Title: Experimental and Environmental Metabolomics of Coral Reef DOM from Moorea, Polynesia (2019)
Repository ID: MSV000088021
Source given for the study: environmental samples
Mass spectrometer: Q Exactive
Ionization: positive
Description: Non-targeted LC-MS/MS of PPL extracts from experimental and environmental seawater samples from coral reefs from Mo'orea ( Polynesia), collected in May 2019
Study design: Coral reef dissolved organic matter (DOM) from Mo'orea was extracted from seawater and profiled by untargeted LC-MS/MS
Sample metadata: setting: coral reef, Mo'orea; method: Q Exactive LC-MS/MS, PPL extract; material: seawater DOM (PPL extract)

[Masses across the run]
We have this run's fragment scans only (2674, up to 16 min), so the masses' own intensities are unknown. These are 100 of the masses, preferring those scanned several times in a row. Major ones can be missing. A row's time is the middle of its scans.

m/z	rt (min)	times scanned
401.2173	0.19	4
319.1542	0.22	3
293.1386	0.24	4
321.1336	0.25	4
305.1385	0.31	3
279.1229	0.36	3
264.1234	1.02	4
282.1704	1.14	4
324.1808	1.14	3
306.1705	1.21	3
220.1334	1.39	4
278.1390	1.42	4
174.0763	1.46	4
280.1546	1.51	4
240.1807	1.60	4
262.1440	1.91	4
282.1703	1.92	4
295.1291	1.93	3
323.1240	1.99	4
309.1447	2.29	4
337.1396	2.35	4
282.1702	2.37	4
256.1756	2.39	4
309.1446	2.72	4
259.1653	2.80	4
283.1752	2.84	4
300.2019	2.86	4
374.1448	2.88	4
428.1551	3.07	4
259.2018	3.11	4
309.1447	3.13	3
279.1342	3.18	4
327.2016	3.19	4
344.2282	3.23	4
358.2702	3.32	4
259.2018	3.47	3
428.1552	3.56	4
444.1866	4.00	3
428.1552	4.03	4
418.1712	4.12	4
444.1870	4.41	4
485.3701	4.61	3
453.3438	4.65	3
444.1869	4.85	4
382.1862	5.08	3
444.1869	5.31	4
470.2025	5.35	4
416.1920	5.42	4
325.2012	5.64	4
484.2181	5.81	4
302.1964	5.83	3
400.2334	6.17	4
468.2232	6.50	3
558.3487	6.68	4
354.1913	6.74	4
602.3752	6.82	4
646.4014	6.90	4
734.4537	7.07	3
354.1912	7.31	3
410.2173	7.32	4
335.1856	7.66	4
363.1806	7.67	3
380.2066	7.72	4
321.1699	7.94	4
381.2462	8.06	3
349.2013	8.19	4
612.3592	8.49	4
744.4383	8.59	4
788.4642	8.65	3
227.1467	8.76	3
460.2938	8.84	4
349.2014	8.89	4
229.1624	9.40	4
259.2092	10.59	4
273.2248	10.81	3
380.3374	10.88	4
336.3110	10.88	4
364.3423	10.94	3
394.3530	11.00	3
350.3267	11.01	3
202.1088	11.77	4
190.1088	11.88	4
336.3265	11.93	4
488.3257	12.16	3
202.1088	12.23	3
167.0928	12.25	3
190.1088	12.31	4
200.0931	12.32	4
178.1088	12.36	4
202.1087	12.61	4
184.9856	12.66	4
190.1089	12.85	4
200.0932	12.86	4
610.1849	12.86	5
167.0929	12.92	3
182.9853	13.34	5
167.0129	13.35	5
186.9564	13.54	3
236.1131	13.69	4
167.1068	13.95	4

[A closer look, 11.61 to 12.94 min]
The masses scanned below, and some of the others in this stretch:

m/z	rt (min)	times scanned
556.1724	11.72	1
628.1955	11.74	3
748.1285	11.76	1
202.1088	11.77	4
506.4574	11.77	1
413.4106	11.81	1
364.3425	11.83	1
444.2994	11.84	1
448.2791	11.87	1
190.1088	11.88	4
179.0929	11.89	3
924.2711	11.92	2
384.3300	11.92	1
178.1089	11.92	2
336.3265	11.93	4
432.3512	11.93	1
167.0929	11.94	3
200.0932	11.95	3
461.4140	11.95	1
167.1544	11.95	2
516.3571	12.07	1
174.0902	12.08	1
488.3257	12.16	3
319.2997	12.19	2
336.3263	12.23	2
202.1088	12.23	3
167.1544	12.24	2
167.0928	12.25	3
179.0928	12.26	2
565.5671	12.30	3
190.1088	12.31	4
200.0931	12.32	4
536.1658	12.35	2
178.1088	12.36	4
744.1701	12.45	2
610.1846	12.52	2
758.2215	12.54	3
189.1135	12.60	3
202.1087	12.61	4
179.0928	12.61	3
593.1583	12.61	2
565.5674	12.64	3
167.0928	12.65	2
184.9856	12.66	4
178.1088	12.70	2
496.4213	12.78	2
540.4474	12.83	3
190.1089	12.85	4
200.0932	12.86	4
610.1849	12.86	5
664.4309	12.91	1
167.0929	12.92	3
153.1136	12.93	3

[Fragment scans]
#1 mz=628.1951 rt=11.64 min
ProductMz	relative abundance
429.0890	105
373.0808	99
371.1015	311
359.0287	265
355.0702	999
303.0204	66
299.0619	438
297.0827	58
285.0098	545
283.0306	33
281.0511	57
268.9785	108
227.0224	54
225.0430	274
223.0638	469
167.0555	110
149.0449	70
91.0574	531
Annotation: Reads as siloxane background ion.

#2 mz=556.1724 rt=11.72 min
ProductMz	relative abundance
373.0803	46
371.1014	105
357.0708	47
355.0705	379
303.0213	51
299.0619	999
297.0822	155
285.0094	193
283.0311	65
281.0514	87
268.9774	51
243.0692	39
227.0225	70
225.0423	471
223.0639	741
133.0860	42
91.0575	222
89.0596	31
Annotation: Reads as siloxane background ion.

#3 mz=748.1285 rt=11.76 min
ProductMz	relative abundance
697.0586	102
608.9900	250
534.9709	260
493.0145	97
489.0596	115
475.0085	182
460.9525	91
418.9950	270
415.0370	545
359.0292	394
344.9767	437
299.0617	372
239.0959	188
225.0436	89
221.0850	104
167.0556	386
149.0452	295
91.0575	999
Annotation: Reads as siloxane background ion.

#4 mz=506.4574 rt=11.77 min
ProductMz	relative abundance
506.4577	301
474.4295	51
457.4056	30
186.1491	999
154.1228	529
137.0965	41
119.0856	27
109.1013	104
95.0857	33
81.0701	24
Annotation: Ion formula C32H60NO3+; adduct and structure open.
Peaks:
- m/z 109.1013 C8H13+
- m/z 137.0965 C9H13O+
- m/z 154.1228 C9H16NO+
- m/z 186.1491 C10H20NO2+
- m/z 506.4577 precursor

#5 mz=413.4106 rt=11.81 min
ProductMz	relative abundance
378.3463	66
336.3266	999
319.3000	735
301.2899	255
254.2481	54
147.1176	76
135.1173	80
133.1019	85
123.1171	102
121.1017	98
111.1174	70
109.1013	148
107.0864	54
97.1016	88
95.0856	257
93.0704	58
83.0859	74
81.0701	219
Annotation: Formula candidates: C25H53N2O2+, score 0.32. Low-mass fragments fit 135.1173 C10H15+, 123.1171 C9H15+, 121.1017 C9H13+, 109.1013 C8H13+, 97.1016 C7H13+, 95.0856 C7H11+, 93.0704 C7H9+, 83.0859 C6H11+, 81.0701 C6H9+.

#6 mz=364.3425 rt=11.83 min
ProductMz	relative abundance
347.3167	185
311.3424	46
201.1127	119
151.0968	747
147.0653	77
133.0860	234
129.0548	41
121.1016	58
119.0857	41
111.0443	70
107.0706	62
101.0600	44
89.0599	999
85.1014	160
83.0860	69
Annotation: [M+NH4]+ of C20H42O4; a weak lead is 2-[2-(2-tetradecoxyethoxy)ethoxy]ethanol, CCCCCCCCCCCCCCOCCOCCOCCO or something close to it.
Peaks:
- m/z 83.0860 C6H11+
- m/z 85.1014 C6H13+
- m/z 101.0600 C5H9O2+
- m/z 107.0706 C4H11O3+
- m/z 119.0857 C9H11+
- m/z 121.1016 C9H13+
- m/z 151.0968 C6H15O4+
- m/z 347.3167 C20H43O4+ (loss of NH3)

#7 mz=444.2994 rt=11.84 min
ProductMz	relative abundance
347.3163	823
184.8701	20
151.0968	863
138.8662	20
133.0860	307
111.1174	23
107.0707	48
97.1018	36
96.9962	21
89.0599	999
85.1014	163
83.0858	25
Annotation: [M+NH4]+ of C20H42O7S; probably 2-[2-(2-tetradecoxyethoxy)ethoxy]ethyl hydrogen sulfate, CCCCCCCCCCCCCCOCCOCCOCCOS(=O)(=O)O or a near isomer.
Peaks:
- m/z 85.1014 C6H13+
- m/z 89.0599 C4H9O2+
- m/z 107.0707 C4H11O3+
- m/z 133.0860 C6H13O3+
- m/z 151.0968 C6H15O4+
- m/z 347.3163 C20H43O4+ (loss of H3NO3S)

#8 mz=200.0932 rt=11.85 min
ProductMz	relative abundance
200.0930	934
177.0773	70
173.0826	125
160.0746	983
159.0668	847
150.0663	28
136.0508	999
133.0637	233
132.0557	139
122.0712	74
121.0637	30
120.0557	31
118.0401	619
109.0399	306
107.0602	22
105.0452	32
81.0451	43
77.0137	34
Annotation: Ion formula C10H10N5+; adduct and structure open.
Peaks:
- m/z 81.0451 C4H5N2+ (loss of C6H5N3)
- m/z 118.0401 C6H4N3+ (loss of C4H6N2)
- m/z 122.0712 C6H8N3+ (loss of C4H2N2)
- m/z 132.0557 C7H6N3+ (loss of C3H4N2)
- m/z 133.0637 C7H7N3+•
- m/z 159.0668 C8H7N4+ (loss of C2H3N)
- m/z 160.0746 C8H8N4+•
- m/z 173.0826 C9H9N4+ (loss of HCN)
- m/z 200.0930 precursor

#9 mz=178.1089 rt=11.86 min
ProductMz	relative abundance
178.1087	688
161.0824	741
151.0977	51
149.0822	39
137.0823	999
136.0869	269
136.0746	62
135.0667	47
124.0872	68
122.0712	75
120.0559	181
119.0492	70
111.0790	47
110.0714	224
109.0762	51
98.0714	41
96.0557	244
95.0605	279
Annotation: Ion formula C8H12N5+; adduct and structure open.
Peaks:
- m/z 95.0605 C5H7N2+ (loss of C3H5N3)
- m/z 96.0557 C4H6N3+ (loss of C4H6N2)
- m/z 98.0714 C4H8N3+ (loss of C4H4N2)
- m/z 109.0762 C6H9N2+ (loss of C2H3N3)
- m/z 110.0714 C5H8N3+ (loss of C3H4N2)
- m/z 120.0559 C6H6N3+ (loss of C2H6N2)
- m/z 122.0712 C6H8N3+ (loss of C2H4N2)
- m/z 124.0872 C6H10N3+ (loss of C2H2N2)
- m/z 135.0667 C6H7N4+ (loss of C2H5N)
- m/z 136.0869 C7H10N3+ (loss of CH2N2)
- m/z 137.0823 C6H9N4+ (loss of C2H3N)
- m/z 151.0977 C7H11N4+ (loss of HCN)
- m/z 161.0824 C8H9N4+ (loss of NH3)
- m/z 178.1087 precursor

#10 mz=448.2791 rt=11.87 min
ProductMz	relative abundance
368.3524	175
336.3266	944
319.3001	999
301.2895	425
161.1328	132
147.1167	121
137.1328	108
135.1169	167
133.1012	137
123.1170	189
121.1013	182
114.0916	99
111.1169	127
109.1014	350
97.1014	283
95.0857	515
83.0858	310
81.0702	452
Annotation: Low-mass fragments fit 161.1328 C12H17+, 147.1167 C11H15+, 137.1328 C10H17+, 135.1169 C10H15+, 133.1012 C10H13+, 123.1170 C9H15+, 121.1013 C9H13+, 114.0916 C6H12NO+, 111.1169 C8H15+, 109.1014 C8H13+, 97.1014 C7H13+, 95.0857 C7H11+, 83.0858 C6H11+, 81.0702 C6H9+.

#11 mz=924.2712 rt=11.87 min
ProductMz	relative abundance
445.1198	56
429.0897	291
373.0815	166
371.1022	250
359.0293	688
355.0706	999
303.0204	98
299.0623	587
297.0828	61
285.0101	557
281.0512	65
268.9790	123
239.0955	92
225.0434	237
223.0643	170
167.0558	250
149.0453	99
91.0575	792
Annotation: Reads as siloxane background ion.

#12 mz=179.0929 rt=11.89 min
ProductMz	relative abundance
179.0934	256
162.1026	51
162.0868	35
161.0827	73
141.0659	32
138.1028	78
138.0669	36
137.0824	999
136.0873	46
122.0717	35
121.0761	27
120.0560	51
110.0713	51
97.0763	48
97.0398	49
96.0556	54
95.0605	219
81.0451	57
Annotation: Ion formula C8H11N4O+; adduct and structure open.
Peaks:
- m/z 81.0451 C4H5N2+ (loss of C4H6N2O)
- m/z 95.0605 C5H7N2+ (loss of C3H4N2O)
- m/z 96.0556 C4H6N3+ (loss of C4H5NO)
- m/z 97.0398 C4H5N2O+ (loss of C4H6N2)
- m/z 97.0763 C5H9N2+ (loss of C3H2N2O)
- m/z 110.0713 C5H8N3+ (loss of C3H3NO)
- m/z 120.0560 C6H6N3+ (loss of C2H5NO)
- m/z 136.0873 C7H10N3+ (loss of HNCO)
- m/z 137.0824 C6H9N4+ (loss of C2H2O)
- m/z 161.0827 C8H9N4+ (loss of H2O)
- m/z 179.0934 precursor

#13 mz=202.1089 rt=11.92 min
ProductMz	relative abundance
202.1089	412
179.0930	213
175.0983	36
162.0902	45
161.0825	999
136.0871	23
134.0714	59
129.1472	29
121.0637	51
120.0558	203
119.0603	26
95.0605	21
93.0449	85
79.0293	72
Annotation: Ion formula C10H12N5+; adduct and structure open.
Peaks:
- m/z 79.0293 C4H3N2+ (loss of C6H9N3)
- m/z 93.0449 C5H5N2+ (loss of C5H7N3)
- m/z 120.0558 C6H6N3+ (loss of C4H6N2)
- m/z 134.0714 C7H8N3+ (loss of C3H4N2)
- m/z 161.0825 C8H9N4+ (loss of C2H3N)
- m/z 202.1089 precursor

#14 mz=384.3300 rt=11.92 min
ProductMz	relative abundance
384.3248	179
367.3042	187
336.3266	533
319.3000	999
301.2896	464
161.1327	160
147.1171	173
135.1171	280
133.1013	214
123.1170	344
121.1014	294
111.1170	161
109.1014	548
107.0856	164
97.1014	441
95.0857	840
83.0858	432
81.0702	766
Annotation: Ion C23H46NOS+, likely [M+H]+ of C23H45NOS; structure open.
Peaks:
- m/z 81.0702 C6H9+
- m/z 83.0858 C6H11+
- m/z 95.0857 C7H11+
- m/z 97.1014 C7H13+
- m/z 107.0856 C8H11+
- m/z 109.1014 C8H13+
- m/z 111.1170 C8H15+
- m/z 121.1014 C9H13+
- m/z 123.1170 C9H15+
- m/z 133.1013 C10H13+
- m/z 135.1171 C10H15+
- m/z 147.1171 C11H15+
- m/z 161.1327 C12H17+
- m/z 301.2896 C22H37+
- m/z 319.3000 C22H39O+
- m/z 336.3266 C22H42NO+ (loss of CH4S)
- m/z 367.3042 C23H43OS+ (loss of NH3)

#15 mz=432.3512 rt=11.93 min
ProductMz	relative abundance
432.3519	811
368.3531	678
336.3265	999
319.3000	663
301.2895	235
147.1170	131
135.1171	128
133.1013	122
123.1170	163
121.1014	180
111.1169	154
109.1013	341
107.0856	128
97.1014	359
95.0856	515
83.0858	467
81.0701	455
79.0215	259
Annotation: Tentative composition C24H50NO3S+.
Peaks:
- m/z 79.0215 C2H7OS+
- m/z 81.0701 C6H9+
- m/z 83.0858 C6H11+
- m/z 95.0856 C7H11+
- m/z 97.1014 C7H13+
- m/z 107.0856 C8H11+
- m/z 109.1013 C8H13+
- m/z 111.1169 C8H15+
- m/z 121.1014 C9H13+
- m/z 123.1170 C9H15+
- m/z 133.1013 C10H13+
- m/z 135.1171 C10H15+
- m/z 147.1170 C11H15+
- m/z 301.2895 C22H37+
- m/z 319.3000 C22H39O+
- m/z 336.3265 C22H42NO+
- m/z 368.3531 C23H46NO2+ (loss of CH4OS)
- m/z 432.3519 precursor

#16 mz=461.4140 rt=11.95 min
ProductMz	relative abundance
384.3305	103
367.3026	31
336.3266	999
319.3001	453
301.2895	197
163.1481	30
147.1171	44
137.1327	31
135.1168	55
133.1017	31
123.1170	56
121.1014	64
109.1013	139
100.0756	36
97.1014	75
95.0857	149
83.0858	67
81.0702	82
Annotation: Low-mass fragments fit 135.1168 C10H15+, 123.1170 C9H15+, 121.1014 C9H13+, 109.1013 C8H13+, 97.1014 C7H13+, 95.0857 C7H11+, 83.0858 C6H11+, 81.0702 C6H9+.

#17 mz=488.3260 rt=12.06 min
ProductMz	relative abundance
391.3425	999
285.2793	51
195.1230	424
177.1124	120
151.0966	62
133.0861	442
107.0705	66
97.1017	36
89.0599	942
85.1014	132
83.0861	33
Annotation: [M+NH4]+ of C22H46O8S; probably CCCCCCCCCCCCCCOCCOCCOCCOCCOS(=O)(=O)O or a near isomer. Likely class: Organic sulfuric acids and derivatives.
Peaks:
- m/z 85.1014 C6H13+
- m/z 89.0599 C4H9O2+
- m/z 107.0705 C4H11O3+
- m/z 133.0861 C6H13O3+
- m/z 151.0966 C6H15O4+
- m/z 177.1124 C8H17O4+
- m/z 195.1230 C8H19O5+
- m/z 285.2793 C18H37O2+
- m/z 391.3425 C22H47O5+ (loss of H3NO3S)

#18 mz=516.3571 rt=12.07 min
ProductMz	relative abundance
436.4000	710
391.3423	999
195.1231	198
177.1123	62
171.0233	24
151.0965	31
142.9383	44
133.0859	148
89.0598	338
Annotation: Tentative composition C24H54NO8S+. The call may need more than this one scan.
Peaks:
- m/z 89.0598 C4H9O2+
- m/z 133.0859 C6H13O3+
- m/z 177.1123 C8H17O4+
- m/z 195.1231 C8H19O5+
- m/z 391.3423 C22H47O5+ (loss of C2H7NO3S)

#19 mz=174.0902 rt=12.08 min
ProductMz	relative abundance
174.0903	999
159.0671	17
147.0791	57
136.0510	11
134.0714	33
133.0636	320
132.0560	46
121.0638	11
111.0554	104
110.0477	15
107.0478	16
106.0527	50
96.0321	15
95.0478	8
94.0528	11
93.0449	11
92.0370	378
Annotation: Neutral losses: HCN to 147.0791. Low-mass fragments fit 134.0714 C7H8N3+, 132.0560 C7H6N3+.

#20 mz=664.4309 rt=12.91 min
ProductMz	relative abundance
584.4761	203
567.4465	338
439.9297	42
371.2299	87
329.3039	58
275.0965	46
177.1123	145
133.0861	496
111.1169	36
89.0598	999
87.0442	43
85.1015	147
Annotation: [M+NH4]+ of C30H62O12S; a weak lead is CCCCCCCCCCCCCCOCCOCCOCCOCCOCCOCCOCCOCCOS(=O)(=O)O or something close to it. Likely class: Organic sulfuric acids and derivatives.
Ranked candidates for C30H62O12S [M+NH4]+:
- CCCCCCCCCCCCCCOCCOCCOCCOCCOCCOCCOCCOCCOS(=O)(=O)O 0.40
- something else 0.60
Peaks:
- m/z 85.1015 C6H13+
- m/z 87.0442 C4H7O2+
- m/z 89.0598 C4H9O2+
- m/z 133.0861 C6H13O3+
- m/z 177.1123 C8H17O4+
- m/z 567.4465 C30H63O9+ (loss of H3NO3S)

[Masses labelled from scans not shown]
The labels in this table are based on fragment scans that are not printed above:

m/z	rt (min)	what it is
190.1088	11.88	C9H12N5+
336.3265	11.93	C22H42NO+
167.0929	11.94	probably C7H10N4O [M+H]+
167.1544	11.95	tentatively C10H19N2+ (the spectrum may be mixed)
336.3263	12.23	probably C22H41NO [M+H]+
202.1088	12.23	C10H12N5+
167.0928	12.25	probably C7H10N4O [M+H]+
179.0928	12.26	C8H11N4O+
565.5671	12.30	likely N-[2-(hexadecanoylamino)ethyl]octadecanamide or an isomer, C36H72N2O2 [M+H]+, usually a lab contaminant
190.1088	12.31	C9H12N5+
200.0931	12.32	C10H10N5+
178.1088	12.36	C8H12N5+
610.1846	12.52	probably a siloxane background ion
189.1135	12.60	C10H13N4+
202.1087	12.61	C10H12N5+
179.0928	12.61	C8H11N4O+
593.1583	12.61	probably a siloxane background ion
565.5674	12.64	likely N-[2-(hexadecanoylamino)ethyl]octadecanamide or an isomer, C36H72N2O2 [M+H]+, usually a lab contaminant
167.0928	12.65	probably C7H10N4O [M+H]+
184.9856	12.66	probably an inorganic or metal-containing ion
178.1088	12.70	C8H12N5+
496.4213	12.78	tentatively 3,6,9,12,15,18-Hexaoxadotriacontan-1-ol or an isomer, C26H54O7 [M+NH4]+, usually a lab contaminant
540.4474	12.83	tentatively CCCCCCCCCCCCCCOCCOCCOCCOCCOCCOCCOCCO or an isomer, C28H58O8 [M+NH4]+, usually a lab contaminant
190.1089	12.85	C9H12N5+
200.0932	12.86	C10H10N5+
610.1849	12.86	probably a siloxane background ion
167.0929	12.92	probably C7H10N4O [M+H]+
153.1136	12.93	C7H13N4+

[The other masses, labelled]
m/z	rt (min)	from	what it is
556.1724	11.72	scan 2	probably a siloxane background ion
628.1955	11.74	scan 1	probably a siloxane background ion
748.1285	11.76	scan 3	probably a siloxane background ion
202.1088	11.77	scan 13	C10H12N5+
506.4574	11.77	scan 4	C32H60NO3+
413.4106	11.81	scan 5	unassigned
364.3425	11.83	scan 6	tentatively 2-[2-(2-tetradecoxyethoxy)ethoxy]ethanol or an isomer, C20H42O4 [M+NH4]+, usually a lab contaminant
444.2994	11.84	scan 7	likely 2-[2-(2-tetradecoxyethoxy)ethoxy]ethyl hydrogen sulfate or an isomer, C20H42O7S [M+NH4]+, usually a lab contaminant
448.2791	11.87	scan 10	unassigned
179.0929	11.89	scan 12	C8H11N4O+
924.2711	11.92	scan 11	probably a siloxane background ion
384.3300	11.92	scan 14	probably C23H45NOS [M+H]+
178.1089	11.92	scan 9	C8H12N5+
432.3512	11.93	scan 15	tentatively C24H50NO3S+
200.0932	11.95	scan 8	C10H10N5+
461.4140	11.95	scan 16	unassigned
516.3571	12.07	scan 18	tentatively C24H54NO8S+
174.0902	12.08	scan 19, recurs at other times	unassigned (perhaps background, or a peak's tail)
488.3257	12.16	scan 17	likely CCCCCCCCCCCCCCOCCOCCOCCOCCOS(=O)(=O)O or an isomer, C22H46O8S [M+NH4]+, usually a lab contaminant
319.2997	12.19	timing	probably [M+H-NH3]+ of the molecule that gives 336.3263 (C22H41NO)
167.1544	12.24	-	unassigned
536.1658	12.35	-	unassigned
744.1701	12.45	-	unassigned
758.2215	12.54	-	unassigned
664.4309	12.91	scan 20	tentatively CCCCCCCCCCCCCCOCCOCCOCCOCCOCCOCCOCCOCCOS(=O)(=O)O or an isomer, C30H62O12S [M+NH4]+, usually a lab contaminant

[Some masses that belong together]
- At 12.23 min, 2 masses probably come from one molecule, C22H41NO: 336.3263 [M+H]+ and 319.2997 [M+H-NH3]+.